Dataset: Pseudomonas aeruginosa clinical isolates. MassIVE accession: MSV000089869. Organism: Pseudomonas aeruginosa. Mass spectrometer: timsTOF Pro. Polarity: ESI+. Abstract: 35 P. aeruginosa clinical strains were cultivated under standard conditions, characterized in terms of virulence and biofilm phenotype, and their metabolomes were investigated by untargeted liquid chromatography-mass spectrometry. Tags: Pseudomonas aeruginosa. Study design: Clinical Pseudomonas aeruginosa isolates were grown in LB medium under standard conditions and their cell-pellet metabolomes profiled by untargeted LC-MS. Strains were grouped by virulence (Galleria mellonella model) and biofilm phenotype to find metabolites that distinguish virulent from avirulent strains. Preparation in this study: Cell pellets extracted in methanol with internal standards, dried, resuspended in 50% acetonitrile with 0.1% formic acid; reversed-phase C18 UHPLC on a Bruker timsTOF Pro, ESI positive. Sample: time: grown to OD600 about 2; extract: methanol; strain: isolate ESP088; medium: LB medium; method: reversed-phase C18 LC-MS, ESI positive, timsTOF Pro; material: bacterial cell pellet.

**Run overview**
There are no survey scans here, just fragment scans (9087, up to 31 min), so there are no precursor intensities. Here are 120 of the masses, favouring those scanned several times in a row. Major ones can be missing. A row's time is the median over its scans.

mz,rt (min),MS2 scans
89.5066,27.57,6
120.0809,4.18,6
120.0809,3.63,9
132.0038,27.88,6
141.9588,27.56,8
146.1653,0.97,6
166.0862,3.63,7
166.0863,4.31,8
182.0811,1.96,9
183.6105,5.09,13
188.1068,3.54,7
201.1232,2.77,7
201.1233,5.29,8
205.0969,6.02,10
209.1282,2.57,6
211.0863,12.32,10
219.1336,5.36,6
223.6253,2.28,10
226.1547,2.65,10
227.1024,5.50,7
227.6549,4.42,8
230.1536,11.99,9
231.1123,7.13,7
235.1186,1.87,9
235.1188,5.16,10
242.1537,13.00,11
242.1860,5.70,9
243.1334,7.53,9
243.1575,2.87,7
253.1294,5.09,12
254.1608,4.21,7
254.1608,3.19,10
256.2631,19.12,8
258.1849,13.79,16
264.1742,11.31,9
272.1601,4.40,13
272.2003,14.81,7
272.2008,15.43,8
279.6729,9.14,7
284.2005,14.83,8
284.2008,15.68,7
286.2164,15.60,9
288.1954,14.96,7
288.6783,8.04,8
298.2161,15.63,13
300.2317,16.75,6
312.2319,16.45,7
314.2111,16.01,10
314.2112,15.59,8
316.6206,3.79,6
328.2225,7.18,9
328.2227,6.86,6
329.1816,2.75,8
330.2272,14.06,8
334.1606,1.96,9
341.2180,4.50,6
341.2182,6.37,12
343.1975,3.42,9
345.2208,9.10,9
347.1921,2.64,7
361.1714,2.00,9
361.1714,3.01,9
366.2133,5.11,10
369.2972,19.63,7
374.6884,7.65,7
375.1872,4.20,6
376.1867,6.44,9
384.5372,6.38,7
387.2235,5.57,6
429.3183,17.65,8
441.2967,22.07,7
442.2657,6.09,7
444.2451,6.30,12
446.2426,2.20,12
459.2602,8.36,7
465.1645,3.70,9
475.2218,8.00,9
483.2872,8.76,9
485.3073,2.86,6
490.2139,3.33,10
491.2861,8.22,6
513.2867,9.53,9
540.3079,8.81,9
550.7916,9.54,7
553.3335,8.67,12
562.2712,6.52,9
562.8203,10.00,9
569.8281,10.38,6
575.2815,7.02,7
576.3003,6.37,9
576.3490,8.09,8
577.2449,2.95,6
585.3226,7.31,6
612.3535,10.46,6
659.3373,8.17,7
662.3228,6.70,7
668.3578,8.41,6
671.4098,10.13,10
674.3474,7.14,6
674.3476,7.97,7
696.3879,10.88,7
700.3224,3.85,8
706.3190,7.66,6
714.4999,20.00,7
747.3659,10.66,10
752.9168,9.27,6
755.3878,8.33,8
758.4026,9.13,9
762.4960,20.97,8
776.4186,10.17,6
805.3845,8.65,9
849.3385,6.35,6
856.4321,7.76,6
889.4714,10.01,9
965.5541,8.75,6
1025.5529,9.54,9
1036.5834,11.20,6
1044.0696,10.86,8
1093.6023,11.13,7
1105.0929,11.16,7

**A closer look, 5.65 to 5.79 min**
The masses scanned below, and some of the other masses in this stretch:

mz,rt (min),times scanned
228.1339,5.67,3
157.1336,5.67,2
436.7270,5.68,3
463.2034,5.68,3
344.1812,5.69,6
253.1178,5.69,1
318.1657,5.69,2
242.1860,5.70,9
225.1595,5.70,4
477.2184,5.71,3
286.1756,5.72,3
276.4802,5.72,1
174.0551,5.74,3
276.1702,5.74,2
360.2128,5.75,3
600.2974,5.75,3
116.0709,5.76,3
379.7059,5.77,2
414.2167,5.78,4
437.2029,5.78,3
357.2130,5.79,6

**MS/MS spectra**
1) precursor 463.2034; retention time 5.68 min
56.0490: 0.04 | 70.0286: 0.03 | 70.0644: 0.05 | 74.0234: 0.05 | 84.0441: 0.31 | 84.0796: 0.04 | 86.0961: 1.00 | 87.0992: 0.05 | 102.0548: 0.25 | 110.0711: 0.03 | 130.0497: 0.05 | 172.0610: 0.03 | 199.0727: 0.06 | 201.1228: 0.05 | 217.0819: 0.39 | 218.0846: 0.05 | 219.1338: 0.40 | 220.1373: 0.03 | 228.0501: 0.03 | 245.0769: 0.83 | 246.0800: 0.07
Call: Composition C18H31N4O10+; not identified further. Likely class: Polypeptides.
Peak formulas, by exact mass: 56.0490 C3H6N+; 70.0644 C4H8N+; 74.0234 C2H4NO2+; 84.0441 C4H6NO+; 86.0961 C5H12N+; 102.0548 C4H8NO2+; 130.0497 C5H8NO3+; 201.1228 C9H17N2O3+; 217.0819 C8H13N2O5+; 219.1338 C9H19N2O4+; 245.0769 C9H13N2O6+

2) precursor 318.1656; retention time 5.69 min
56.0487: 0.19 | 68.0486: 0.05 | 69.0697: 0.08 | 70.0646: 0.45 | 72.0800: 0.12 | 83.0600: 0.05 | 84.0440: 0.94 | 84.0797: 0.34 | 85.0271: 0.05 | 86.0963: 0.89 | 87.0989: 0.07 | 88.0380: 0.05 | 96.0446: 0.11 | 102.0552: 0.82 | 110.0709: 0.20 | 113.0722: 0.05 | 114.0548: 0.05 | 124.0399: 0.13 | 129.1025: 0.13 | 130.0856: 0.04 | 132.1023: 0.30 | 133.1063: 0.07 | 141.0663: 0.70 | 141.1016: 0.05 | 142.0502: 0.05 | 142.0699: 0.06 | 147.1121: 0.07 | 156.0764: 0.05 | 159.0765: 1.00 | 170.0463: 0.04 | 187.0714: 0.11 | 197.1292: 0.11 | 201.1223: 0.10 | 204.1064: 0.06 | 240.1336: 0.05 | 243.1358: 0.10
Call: Likely formula C13H23N3O6 ([M+H]+, ion C13H24N3O6+). Likely class: Carboxylic acids and derivatives.
Peak formulas, by exact mass: 56.0487 C3H6N+; 68.0486 C4H6N+; 69.0697 C5H9+; 70.0646 C4H8N+; 72.0800 C4H10N+; 83.0600 C4H7N2+; 84.0440 C4H6NO+; 86.0963 C5H12N+; 96.0446 C5H6NO+; 102.0552 C4H8NO2+; 110.0709 C5H8N3+; 114.0548 C5H8NO2+; 124.0399 C6H6NO2+; 129.1025 C6H13N2O+; 130.0856 C6H12NO2+; 132.1023 C6H14NO2+; 141.0663 C6H9N2O2+; 141.1016 C7H13N2O+; 142.0502 C6H8NO3+; 147.1121 C6H15N2O2+; 156.0764 C6H10N3O2+; 159.0765 C6H11N2O3+; 187.0714 C7H11N2O4+; 197.1292 C10H17N2O2+; 240.1336 C11H18N3O3+
Chance of each structure for C13H23N3O6 [M+H]+: Gly-Glu-Leu, CC(C)CC(NC(=O)C(CCC(=O)O)NC(=O)CN)C(=O)O 0.12; Gly-Glu-Ile, CCC(C)C(NC(=O)C(CCC(=O)O)NC(=O)CN)C(=O)O 0.08; other 0.80

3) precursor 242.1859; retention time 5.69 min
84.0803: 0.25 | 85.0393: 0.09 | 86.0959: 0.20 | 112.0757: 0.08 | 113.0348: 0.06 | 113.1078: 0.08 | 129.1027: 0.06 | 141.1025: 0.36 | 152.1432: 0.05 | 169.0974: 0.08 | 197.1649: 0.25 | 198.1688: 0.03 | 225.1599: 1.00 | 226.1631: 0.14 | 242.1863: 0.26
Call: Composition C12H24N3O2+; not identified further.
Peak formulas, by exact mass: 84.0803 C5H10N+; 85.0393 C3H5N2O+; 86.0959 C5H12N+; 112.0757 C6H10NO+; 113.0348 C4H5N2O2+; 113.1078 C6H13N2+; 129.1027 C6H13N2O+; 141.1025 C7H13N2O+; 152.1432 C10H18N+; 169.0974 C8H13N2O2+; 197.1649 C11H21N2O+; 225.1599 C12H21N2O2+; 242.1863 C12H24N3O2+ precursor

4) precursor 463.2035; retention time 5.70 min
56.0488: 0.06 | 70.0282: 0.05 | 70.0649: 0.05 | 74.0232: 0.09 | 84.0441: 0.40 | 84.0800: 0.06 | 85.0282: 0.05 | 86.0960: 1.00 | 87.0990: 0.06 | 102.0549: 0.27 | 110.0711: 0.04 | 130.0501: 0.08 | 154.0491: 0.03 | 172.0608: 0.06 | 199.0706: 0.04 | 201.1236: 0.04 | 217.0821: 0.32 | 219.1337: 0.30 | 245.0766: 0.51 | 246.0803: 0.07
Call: Composition C18H31N4O10+; not identified further.
Peak formulas, by exact mass: 56.0488 C3H6N+; 70.0282 C3H4NO+; 70.0649 C4H8N+; 74.0232 C2H4NO2+; 84.0441 C4H6NO+; 84.0800 C5H10N+; 85.0282 C4H5O2+; 86.0960 C5H12N+; 102.0549 C4H8NO2+; 130.0501 C5H8NO3+; 172.0608 C7H10NO4+; 201.1236 C9H17N2O3+; 217.0821 C8H13N2O5+; 219.1337 C9H19N2O4+; 245.0766 C9H13N2O6+

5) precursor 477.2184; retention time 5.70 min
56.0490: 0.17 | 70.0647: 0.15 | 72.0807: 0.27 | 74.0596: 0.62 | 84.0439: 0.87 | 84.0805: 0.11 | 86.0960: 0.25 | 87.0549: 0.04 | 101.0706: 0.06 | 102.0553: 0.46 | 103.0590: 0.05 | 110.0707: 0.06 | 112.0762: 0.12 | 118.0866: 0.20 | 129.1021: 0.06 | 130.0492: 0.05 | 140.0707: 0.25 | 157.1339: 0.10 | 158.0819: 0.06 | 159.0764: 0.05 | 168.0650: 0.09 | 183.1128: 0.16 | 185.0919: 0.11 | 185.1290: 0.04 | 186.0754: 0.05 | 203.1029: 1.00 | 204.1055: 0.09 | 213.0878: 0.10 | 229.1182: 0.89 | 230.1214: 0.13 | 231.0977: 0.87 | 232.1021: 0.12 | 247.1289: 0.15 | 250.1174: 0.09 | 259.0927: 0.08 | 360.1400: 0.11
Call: Likely formula C19H32N4O10 ([M+H]+, ion C19H33N4O10+).
Peak formulas, by exact mass: 56.0490 C3H6N+; 70.0647 C4H8N+; 72.0807 C4H10N+; 74.0596 C3H8NO+; 84.0439 C4H6NO+; 84.0805 C5H10N+; 86.0960 C5H12N+; 87.0549 C3H7N2O+; 101.0706 C4H9N2O+; 102.0553 C4H8NO2+; 110.0707 C5H8N3+; 112.0762 C6H10NO+; 118.0866 C5H12NO2+; 129.1021 C6H13N2O+; 130.0492 C5H8NO3+; 140.0707 C7H10NO2+; 157.1339 C8H17N2O+; 158.0819 C7H12NO3+; 159.0764 C6H11N2O3+; 168.0650 C8H10NO3+; 183.1128 C9H15N2O2+; 185.0919 C8H13N2O3+; 185.1290 C9H17N2O2+; 186.0754 C8H12NO4+; 203.1029 C8H15N2O4+; 213.0878 C9H13N2O4+; 229.1182 C10H17N2O4+; 231.0977 C9H15N2O5+; 247.1289 C10H19N2O5+; 259.0927 C10H15N2O6+; 360.1400 C14H22N3O8+
Chance of each structure for C19H32N4O10 [M+H]+: CC(C)C(NC(=O)C(CCC(=O)O)NC(=O)C(CCC(=O)O)NC(=O)C(N)C(C)O)C(=O)O (in silico) 0.16; other 0.84

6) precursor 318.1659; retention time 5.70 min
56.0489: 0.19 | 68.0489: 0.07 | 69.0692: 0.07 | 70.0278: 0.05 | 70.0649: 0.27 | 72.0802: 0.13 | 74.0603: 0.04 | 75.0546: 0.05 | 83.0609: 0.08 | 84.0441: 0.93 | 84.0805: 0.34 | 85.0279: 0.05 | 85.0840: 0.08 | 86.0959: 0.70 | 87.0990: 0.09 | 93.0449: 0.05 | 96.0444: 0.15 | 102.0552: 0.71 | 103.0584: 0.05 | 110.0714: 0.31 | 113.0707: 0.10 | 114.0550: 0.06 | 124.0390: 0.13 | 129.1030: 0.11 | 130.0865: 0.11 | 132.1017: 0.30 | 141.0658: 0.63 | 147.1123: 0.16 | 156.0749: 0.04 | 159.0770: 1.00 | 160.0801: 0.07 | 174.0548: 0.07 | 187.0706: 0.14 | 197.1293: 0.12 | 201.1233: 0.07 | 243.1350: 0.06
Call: Likely formula C13H23N3O6 ([M+H]+, ion C13H24N3O6+).
Peak formulas, by exact mass: 56.0489 C3H6N+; 68.0489 C4H6N+; 69.0692 C5H9+; 70.0278 C3H4NO+; 70.0649 C4H8N+; 72.0802 C4H10N+; 75.0546 C2H7N2O+; 83.0609 C4H7N2+; 84.0441 C4H6NO+; 84.0805 C5H10N+; 85.0279 C4H5O2+; 86.0959 C5H12N+; 93.0449 C5H5N2+; 96.0444 C5H6NO+; 102.0552 C4H8NO2+; 110.0714 C5H8N3+; 113.0707 C5H9N2O+; 114.0550 C5H8NO2+; 124.0390 C6H6NO2+; 129.1030 C6H13N2O+; 130.0865 C6H12NO2+; 132.1017 C6H14NO2+; 141.0658 C6H9N2O2+; 147.1123 C6H15N2O2+; 159.0770 C6H11N2O3+; 174.0548 C10H8NO2+; 187.0706 C7H11N2O4+; 197.1293 C10H17N2O2+; 201.1233 C9H17N2O3+; 243.1350 C11H19N2O4+
Chance of each structure for C13H23N3O6 [M+H]+: Gly-Glu-Leu, CC(C)CC(NC(=O)C(CCC(=O)O)NC(=O)CN)C(=O)O 0.11; Gly-Glu-Ile, CCC(C)C(NC(=O)C(CCC(=O)O)NC(=O)CN)C(=O)O 0.08; other 0.81

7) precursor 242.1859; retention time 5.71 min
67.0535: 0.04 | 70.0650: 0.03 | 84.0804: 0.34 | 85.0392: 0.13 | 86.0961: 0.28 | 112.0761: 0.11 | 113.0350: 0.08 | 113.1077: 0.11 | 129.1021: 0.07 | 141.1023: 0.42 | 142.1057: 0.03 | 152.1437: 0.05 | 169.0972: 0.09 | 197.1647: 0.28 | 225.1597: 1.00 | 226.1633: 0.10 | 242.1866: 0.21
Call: Composition C12H24N3O2+; not identified further.
Peak formulas, by exact mass: 84.0804 C5H10N+; 85.0392 C3H5N2O+; 86.0961 C5H12N+; 112.0761 C6H10NO+; 113.0350 C4H5N2O2+; 113.1077 C6H13N2+; 129.1021 C6H13N2O+; 141.1023 C7H13N2O+; 152.1437 C10H18N+; 169.0972 C8H13N2O2+; 197.1647 C11H21N2O+; 225.1597 C12H21N2O2+; 242.1866 C12H24N3O2+ precursor

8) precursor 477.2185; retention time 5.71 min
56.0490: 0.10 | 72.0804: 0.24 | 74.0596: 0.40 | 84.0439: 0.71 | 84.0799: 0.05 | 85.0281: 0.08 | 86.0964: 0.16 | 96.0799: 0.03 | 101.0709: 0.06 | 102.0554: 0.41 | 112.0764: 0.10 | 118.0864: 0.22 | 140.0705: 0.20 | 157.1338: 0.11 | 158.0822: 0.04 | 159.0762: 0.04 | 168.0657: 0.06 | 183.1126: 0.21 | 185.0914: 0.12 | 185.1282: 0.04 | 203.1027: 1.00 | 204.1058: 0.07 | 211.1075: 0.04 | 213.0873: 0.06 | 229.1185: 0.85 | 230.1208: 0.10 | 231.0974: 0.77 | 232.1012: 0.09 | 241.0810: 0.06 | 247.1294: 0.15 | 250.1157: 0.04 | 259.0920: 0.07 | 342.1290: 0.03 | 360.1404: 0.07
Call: Likely formula C19H32N4O10 ([M+H]+, ion C19H33N4O10+). Likely class: Polypeptides.
Peak formulas, by exact mass: 56.0490 C3H6N+; 72.0804 C4H10N+; 74.0596 C3H8NO+; 84.0439 C4H6NO+; 84.0799 C5H10N+; 85.0281 C4H5O2+; 86.0964 C5H12N+; 101.0709 C4H9N2O+; 102.0554 C4H8NO2+; 112.0764 C6H10NO+; 118.0864 C5H12NO2+; 140.0705 C7H10NO2+; 157.1338 C8H17N2O+; 158.0822 C7H12NO3+; 168.0657 C8H10NO3+; 183.1126 C9H15N2O2+; 185.0914 C8H13N2O3+; 203.1027 C8H15N2O4+; 213.0873 C9H13N2O4+; 229.1185 C10H17N2O4+; 231.0974 C9H15N2O5+; 241.0810 C10H13N2O5+; 247.1294 C10H19N2O5+; 259.0920 C10H15N2O6+; 360.1404 C14H22N3O8+
Chance of each structure for C19H32N4O10 [M+H]+: CC(C)C(NC(=O)C(CCC(=O)O)NC(=O)C(CCC(=O)O)NC(=O)C(N)C(C)O)C(=O)O (in silico) 0.16; other 0.84

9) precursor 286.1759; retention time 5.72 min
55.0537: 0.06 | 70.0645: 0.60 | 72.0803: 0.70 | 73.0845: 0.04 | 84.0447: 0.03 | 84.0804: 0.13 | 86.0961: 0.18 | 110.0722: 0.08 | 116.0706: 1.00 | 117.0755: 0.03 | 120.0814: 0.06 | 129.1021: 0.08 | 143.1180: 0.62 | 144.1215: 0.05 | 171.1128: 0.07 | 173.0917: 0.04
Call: Tentatively Ala-Val-Pro, CC(N)C(=O)NC(C(=O)N1CCCC1C(=O)O)C(C)C or a related isomer (C13H23N3O4, [M+H]+).
Peak formulas, by exact mass: 55.0537 C4H7+; 70.0645 C4H8N+; 72.0803 C4H10N+; 84.0804 C5H10N+; 86.0961 C5H12N+; 110.0722 C5H8N3+; 116.0706 C5H10NO2+; 120.0814 C8H10N+; 129.1021 C6H13N2O+; 143.1180 C7H15N2O+; 171.1128 C8H15N2O2+

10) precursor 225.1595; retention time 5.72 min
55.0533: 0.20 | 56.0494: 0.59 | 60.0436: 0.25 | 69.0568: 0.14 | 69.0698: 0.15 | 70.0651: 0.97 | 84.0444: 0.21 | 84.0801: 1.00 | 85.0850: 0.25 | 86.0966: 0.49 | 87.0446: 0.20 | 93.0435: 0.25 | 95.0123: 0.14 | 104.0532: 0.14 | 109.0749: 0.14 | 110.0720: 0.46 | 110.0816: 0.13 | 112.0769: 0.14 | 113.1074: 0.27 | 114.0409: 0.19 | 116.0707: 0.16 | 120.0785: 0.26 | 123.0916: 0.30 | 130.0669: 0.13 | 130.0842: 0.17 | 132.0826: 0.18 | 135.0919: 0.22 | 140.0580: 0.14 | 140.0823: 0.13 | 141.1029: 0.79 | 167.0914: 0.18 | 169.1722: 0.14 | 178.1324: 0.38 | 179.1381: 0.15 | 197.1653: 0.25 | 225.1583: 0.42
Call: Best ion formula, uncertain: C12H21N2O2+.
Peak formulas, by exact mass: 56.0494 C3H6N+; 60.0436 C2H6NO+; 69.0698 C5H9+; 70.0651 C4H8N+; 84.0444 C4H6NO+; 84.0801 C5H10N+; 86.0966 C5H12N+; 87.0446 C4H7O2+; 95.0123 C5H3O2+; 113.1074 C6H13N2+; 116.0707 C5H10NO2+; 123.0916 C7H11N2+; 135.0919 C8H11N2+; 140.0580 C6H8N2O2+•; 141.1029 C7H13N2O+; 197.1653 C11H21N2O+; 225.1583 C12H21N2O2+ precursor
Chance of each structure for C12H20N2O2 [M+H]+: 3-(3-methyl-4-oxopiperidin-1-yl)azepan-2-one, CC1CN(C2CCCCNC2=O)CCC1=O 0.10; other 0.90

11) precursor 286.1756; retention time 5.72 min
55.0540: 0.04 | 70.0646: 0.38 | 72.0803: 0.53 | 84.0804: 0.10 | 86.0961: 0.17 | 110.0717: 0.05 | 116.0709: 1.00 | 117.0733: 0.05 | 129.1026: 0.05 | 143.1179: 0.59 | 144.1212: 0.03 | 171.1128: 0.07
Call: Tentatively Ala-Val-Pro, CC(N)C(=O)NC(C(=O)N1CCCC1C(=O)O)C(C)C or a related isomer (C13H23N3O4, [M+H]+).
Peak formulas, by exact mass: 55.0540 C4H7+; 70.0646 C4H8N+; 72.0803 C4H10N+; 84.0804 C5H10N+; 86.0961 C5H12N+; 110.0717 C5H8N3+; 116.0709 C5H10NO2+; 129.1026 C6H13N2O+; 143.1179 C7H15N2O+; 171.1128 C8H15N2O2+

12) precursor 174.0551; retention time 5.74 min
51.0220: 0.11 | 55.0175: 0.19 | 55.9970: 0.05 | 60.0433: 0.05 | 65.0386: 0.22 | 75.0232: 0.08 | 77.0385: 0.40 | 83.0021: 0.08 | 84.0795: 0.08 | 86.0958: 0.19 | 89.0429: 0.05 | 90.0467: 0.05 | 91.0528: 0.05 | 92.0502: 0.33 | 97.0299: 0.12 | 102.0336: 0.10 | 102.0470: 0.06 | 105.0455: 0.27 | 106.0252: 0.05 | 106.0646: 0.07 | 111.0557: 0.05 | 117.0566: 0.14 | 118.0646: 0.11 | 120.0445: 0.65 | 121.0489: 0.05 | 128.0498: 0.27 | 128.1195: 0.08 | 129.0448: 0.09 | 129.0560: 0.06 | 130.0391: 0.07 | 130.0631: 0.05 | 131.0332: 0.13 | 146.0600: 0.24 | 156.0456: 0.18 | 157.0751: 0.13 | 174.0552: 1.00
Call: Composition C10H8NO2+; not identified further.
Peak formulas, by exact mass: 51.0220 C4H3+; 55.0175 C3H3O+; 65.0386 C5H5+; 77.0385 C6H5+; 92.0502 C6H6N+; 102.0336 C7H4N+; 117.0566 C8H7N+•; 118.0646 C8H8N+; 120.0445 C7H6NO+; 128.0498 C9H6N+; 146.0600 C9H8NO+; 174.0552 C10H8NO2+ precursor

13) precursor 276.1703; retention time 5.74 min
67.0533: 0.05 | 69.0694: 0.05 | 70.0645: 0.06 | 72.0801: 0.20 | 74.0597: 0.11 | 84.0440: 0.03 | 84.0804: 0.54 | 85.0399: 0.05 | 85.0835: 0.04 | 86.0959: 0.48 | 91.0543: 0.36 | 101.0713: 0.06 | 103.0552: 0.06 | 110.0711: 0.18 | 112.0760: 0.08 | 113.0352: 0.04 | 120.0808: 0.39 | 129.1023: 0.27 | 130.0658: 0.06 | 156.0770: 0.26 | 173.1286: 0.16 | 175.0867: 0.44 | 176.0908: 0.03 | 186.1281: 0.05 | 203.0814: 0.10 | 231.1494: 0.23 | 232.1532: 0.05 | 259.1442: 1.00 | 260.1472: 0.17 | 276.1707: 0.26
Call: Best ion formula, uncertain: C15H22N3O2+.
Peak formulas, by exact mass: 67.0533 C5H7+; 69.0694 C5H9+; 70.0645 C4H8N+; 72.0801 C4H10N+; 74.0597 C3H8NO+; 84.0804 C5H10N+; 85.0399 C3H5N2O+; 86.0959 C5H12N+; 91.0543 C7H7+; 101.0713 C4H9N2O+; 103.0552 C8H7+; 110.0711 C5H8N3+; 112.0760 C6H10NO+; 120.0808 C8H10N+; 129.1023 C6H13N2O+; 130.0658 C9H8N+; 156.0770 C6H10N3O2+; 173.1286 C8H17N2O2+; 175.0867 C10H11N2O+; 186.1281 C13H16N+; 203.0814 C11H11N2O2+; 231.1494 C14H19N2O+; 259.1442 C15H19N2O2+; 276.1707 C15H22N3O2+ precursor
Chance of each structure for C15H21N3O2 [M+H]+: 3-(4-aminobutyl)-6-benzylpiperazine-2,5-dione, NCCCCC1NC(=O)C(Cc2ccccc2)NC1=O 0.25; other 0.75

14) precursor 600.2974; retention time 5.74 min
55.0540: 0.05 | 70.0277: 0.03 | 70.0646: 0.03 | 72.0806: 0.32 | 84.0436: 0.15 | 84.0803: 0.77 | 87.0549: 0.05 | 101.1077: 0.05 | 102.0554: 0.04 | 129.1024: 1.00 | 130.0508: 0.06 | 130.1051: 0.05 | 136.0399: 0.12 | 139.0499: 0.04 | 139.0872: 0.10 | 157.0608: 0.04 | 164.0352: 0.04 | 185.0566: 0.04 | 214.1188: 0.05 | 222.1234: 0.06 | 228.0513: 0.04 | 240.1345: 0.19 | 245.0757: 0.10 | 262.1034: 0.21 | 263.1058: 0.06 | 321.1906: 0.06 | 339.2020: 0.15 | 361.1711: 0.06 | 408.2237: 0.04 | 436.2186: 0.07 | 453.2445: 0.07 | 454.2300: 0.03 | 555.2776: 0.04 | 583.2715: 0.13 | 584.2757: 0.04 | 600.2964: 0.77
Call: Likely formula C25H41N7O10 ([M+H]+, ion C25H42N7O10+).
Peak formulas, by exact mass: 55.0540 C4H7+; 72.0806 C4H10N+; 84.0436 C4H6NO+; 84.0803 C5H10N+; 87.0549 C3H7N2O+; 101.1077 C5H13N2+; 102.0554 C4H8NO2+; 129.1024 C6H13N2O+; 130.0508 C5H8NO3+; 136.0399 C7H6NO2+; 139.0499 C6H7N2O2+; 139.0872 C7H11N2O+; 157.0608 C6H9N2O3+; 214.1188 C9H16N3O3+; 222.1234 C11H16N3O2+; 240.1345 C11H18N3O3+; 245.0757 C7H11N5O5+•; 262.1034 C9H16N3O6+; 321.1906 C15H29O7+; 361.1711 C14H25N4O7+; 583.2715 C25H39N6O10+; 600.2964 C25H42N7O10+ precursor
Chance of each structure for C25H41N7O10 [M+H]+: CC(C)C(NC(=O)C(CCCCN)NC(=O)C1CCC(=O)N1)C(=O)NC(CC(N)=O)C(=O)NC(CCC(=O)O)C(=O)O (in silico) 0.18; other 0.82

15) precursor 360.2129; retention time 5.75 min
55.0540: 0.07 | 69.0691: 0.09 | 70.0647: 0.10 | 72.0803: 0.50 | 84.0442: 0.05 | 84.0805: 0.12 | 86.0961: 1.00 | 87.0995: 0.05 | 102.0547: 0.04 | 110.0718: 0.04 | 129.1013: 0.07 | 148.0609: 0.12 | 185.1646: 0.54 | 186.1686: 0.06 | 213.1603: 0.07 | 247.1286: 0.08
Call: Likely formula C16H29N3O6 ([M+H]+, ion C16H30N3O6+).
Peak formulas, by exact mass: 55.0540 C4H7+; 69.0691 C5H9+; 70.0647 C4H8N+; 72.0803 C4H10N+; 84.0442 C4H6NO+; 84.0805 C5H10N+; 86.0961 C5H12N+; 102.0547 C4H8NO2+; 129.1013 C6H13N2O+; 148.0609 C5H10NO4+; 185.1646 C10H21N2O+; 213.1603 C11H21N2O2+; 247.1286 C10H19N2O5+
Chance of each structure for C16H29N3O6 [M+H]+: Ile-Val-Glu, CCC(C)C(N)C(=O)NC(C(=O)NC(CCC(=O)O)C(=O)O)C(C)C 0.48; Leu-Val-Glu, CC(C)CC(N)C(=O)NC(C(=O)NC(CCC(=O)O)C(=O)O)C(C)C 0.06; Val-Ile-Glu, CCC(C)C(NC(=O)C(N)C(C)C)C(=O)NC(CCC(=O)O)C(=O)O 0.04; other 0.42

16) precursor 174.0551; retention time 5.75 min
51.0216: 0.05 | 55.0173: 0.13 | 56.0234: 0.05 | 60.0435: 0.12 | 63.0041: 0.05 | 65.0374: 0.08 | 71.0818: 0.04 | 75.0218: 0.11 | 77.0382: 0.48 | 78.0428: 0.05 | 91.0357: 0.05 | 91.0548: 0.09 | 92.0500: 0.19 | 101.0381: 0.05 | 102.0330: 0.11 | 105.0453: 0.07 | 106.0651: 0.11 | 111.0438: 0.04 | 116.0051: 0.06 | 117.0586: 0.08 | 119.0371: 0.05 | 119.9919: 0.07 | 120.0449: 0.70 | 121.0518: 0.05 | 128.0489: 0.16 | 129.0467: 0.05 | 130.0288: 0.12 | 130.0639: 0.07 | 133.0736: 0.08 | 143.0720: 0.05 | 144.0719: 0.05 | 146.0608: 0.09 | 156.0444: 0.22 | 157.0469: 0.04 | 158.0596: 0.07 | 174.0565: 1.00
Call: Composition C10H8NO2+; not identified further.
Peak formulas, by exact mass: 55.0173 C3H3O+; 77.0382 C6H5+; 91.0548 C7H7+; 92.0500 C6H6N+; 101.0381 C8H5+; 102.0330 C7H4N+; 120.0449 C7H6NO+; 128.0489 C9H6N+; 146.0608 C9H8NO+; 156.0444 C10H6NO+; 174.0565 C10H8NO2+ precursor

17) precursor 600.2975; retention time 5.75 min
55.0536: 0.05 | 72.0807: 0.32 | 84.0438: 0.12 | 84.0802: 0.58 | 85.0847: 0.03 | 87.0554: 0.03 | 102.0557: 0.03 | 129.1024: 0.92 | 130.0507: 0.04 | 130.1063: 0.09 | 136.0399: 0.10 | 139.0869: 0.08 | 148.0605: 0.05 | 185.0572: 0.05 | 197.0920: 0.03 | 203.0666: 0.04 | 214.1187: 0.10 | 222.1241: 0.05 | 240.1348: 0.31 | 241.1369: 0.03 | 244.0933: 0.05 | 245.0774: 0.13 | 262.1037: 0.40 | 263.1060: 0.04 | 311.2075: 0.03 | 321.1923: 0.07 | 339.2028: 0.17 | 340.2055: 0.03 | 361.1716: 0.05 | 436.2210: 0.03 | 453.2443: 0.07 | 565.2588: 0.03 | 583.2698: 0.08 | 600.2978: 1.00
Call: Likely formula C25H41N7O10 ([M+H]+, ion C25H42N7O10+). Likely class: Peptidomimetics.
Peak formulas, by exact mass: 55.0536 C4H7+; 72.0807 C4H10N+; 84.0438 C4H6NO+; 84.0802 C5H10N+; 129.1024 C6H13N2O+; 130.0507 C5H8NO3+; 136.0399 C7H6NO2+; 139.0869 C7H11N2O+; 148.0605 C5H10NO4+; 185.0572 C8H5N6+; 203.0666 C7H11N2O5+; 214.1187 C9H16N3O3+; 222.1241 C11H16N3O2+; 240.1348 C11H18N3O3+; 361.1716 C14H25N4O7+; 583.2698 C25H39N6O10+; 600.2978 C25H42N7O10+ precursor
Chance of each structure for C25H41N7O10 [M+H]+: CC(C)C(NC(=O)C(CCCCN)NC(=O)C1CCC(=O)N1)C(=O)NC(CC(N)=O)C(=O)NC(CCC(=O)O)C(=O)O (in silico) 0.18; other 0.82

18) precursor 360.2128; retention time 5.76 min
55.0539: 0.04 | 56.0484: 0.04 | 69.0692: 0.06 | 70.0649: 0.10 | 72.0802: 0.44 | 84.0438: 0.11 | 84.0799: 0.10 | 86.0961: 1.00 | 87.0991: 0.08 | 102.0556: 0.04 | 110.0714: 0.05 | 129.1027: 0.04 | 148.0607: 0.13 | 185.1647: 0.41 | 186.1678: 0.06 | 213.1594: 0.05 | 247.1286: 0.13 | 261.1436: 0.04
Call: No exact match. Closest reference: Leu-Glu, CC(C)CC(N)C(=O)NC(CCC(=O)O)C(=O)O ([M+H]+ 261.1445), shifted by +99.0684 (+C5H9NO). So [M+H]+ of C16H29N3O6. The link is tentative.
Peak formulas, by exact mass: 69.0692 C5H9+; 70.0649 C4H8N+; 72.0802 C4H10N+; 84.0438 C4H6NO+; 84.0799 C5H10N+; 86.0961 C5H12N+; 102.0556 C4H8NO2+; 110.0714 C5H8N3+; 129.1027 C6H13N2O+; 148.0607 C5H10NO4+; 185.1647 C10H21N2O+; 247.1286 C10H19N2O5+; 261.1436 C11H21N2O5+

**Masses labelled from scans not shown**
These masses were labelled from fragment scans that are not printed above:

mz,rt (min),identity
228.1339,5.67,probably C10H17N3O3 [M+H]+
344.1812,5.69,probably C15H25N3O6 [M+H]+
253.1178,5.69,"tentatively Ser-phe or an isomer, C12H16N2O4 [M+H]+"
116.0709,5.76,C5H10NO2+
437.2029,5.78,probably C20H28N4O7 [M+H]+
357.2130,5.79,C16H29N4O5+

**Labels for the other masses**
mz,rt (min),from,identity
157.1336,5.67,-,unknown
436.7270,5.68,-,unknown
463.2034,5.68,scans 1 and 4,C18H31N4O10+
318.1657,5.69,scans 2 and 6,probably C13H23N3O6 [M+H]+
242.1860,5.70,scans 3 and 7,C12H24N3O2+
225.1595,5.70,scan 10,tentatively C12H21N2O2+
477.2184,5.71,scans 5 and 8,probably C19H32N4O10 [M+H]+
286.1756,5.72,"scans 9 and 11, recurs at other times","tentatively Ala-Val-Pro or an isomer, C13H23N3O4 [M+H]+ (perhaps background, or a peak's tail)"
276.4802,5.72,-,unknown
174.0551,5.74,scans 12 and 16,C10H8NO2+
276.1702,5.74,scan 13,tentatively C15H22N3O2+
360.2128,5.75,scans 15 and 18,probably C16H29N3O6 [M+H]+
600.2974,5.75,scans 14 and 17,probably C25H41N7O10 [M+H]+
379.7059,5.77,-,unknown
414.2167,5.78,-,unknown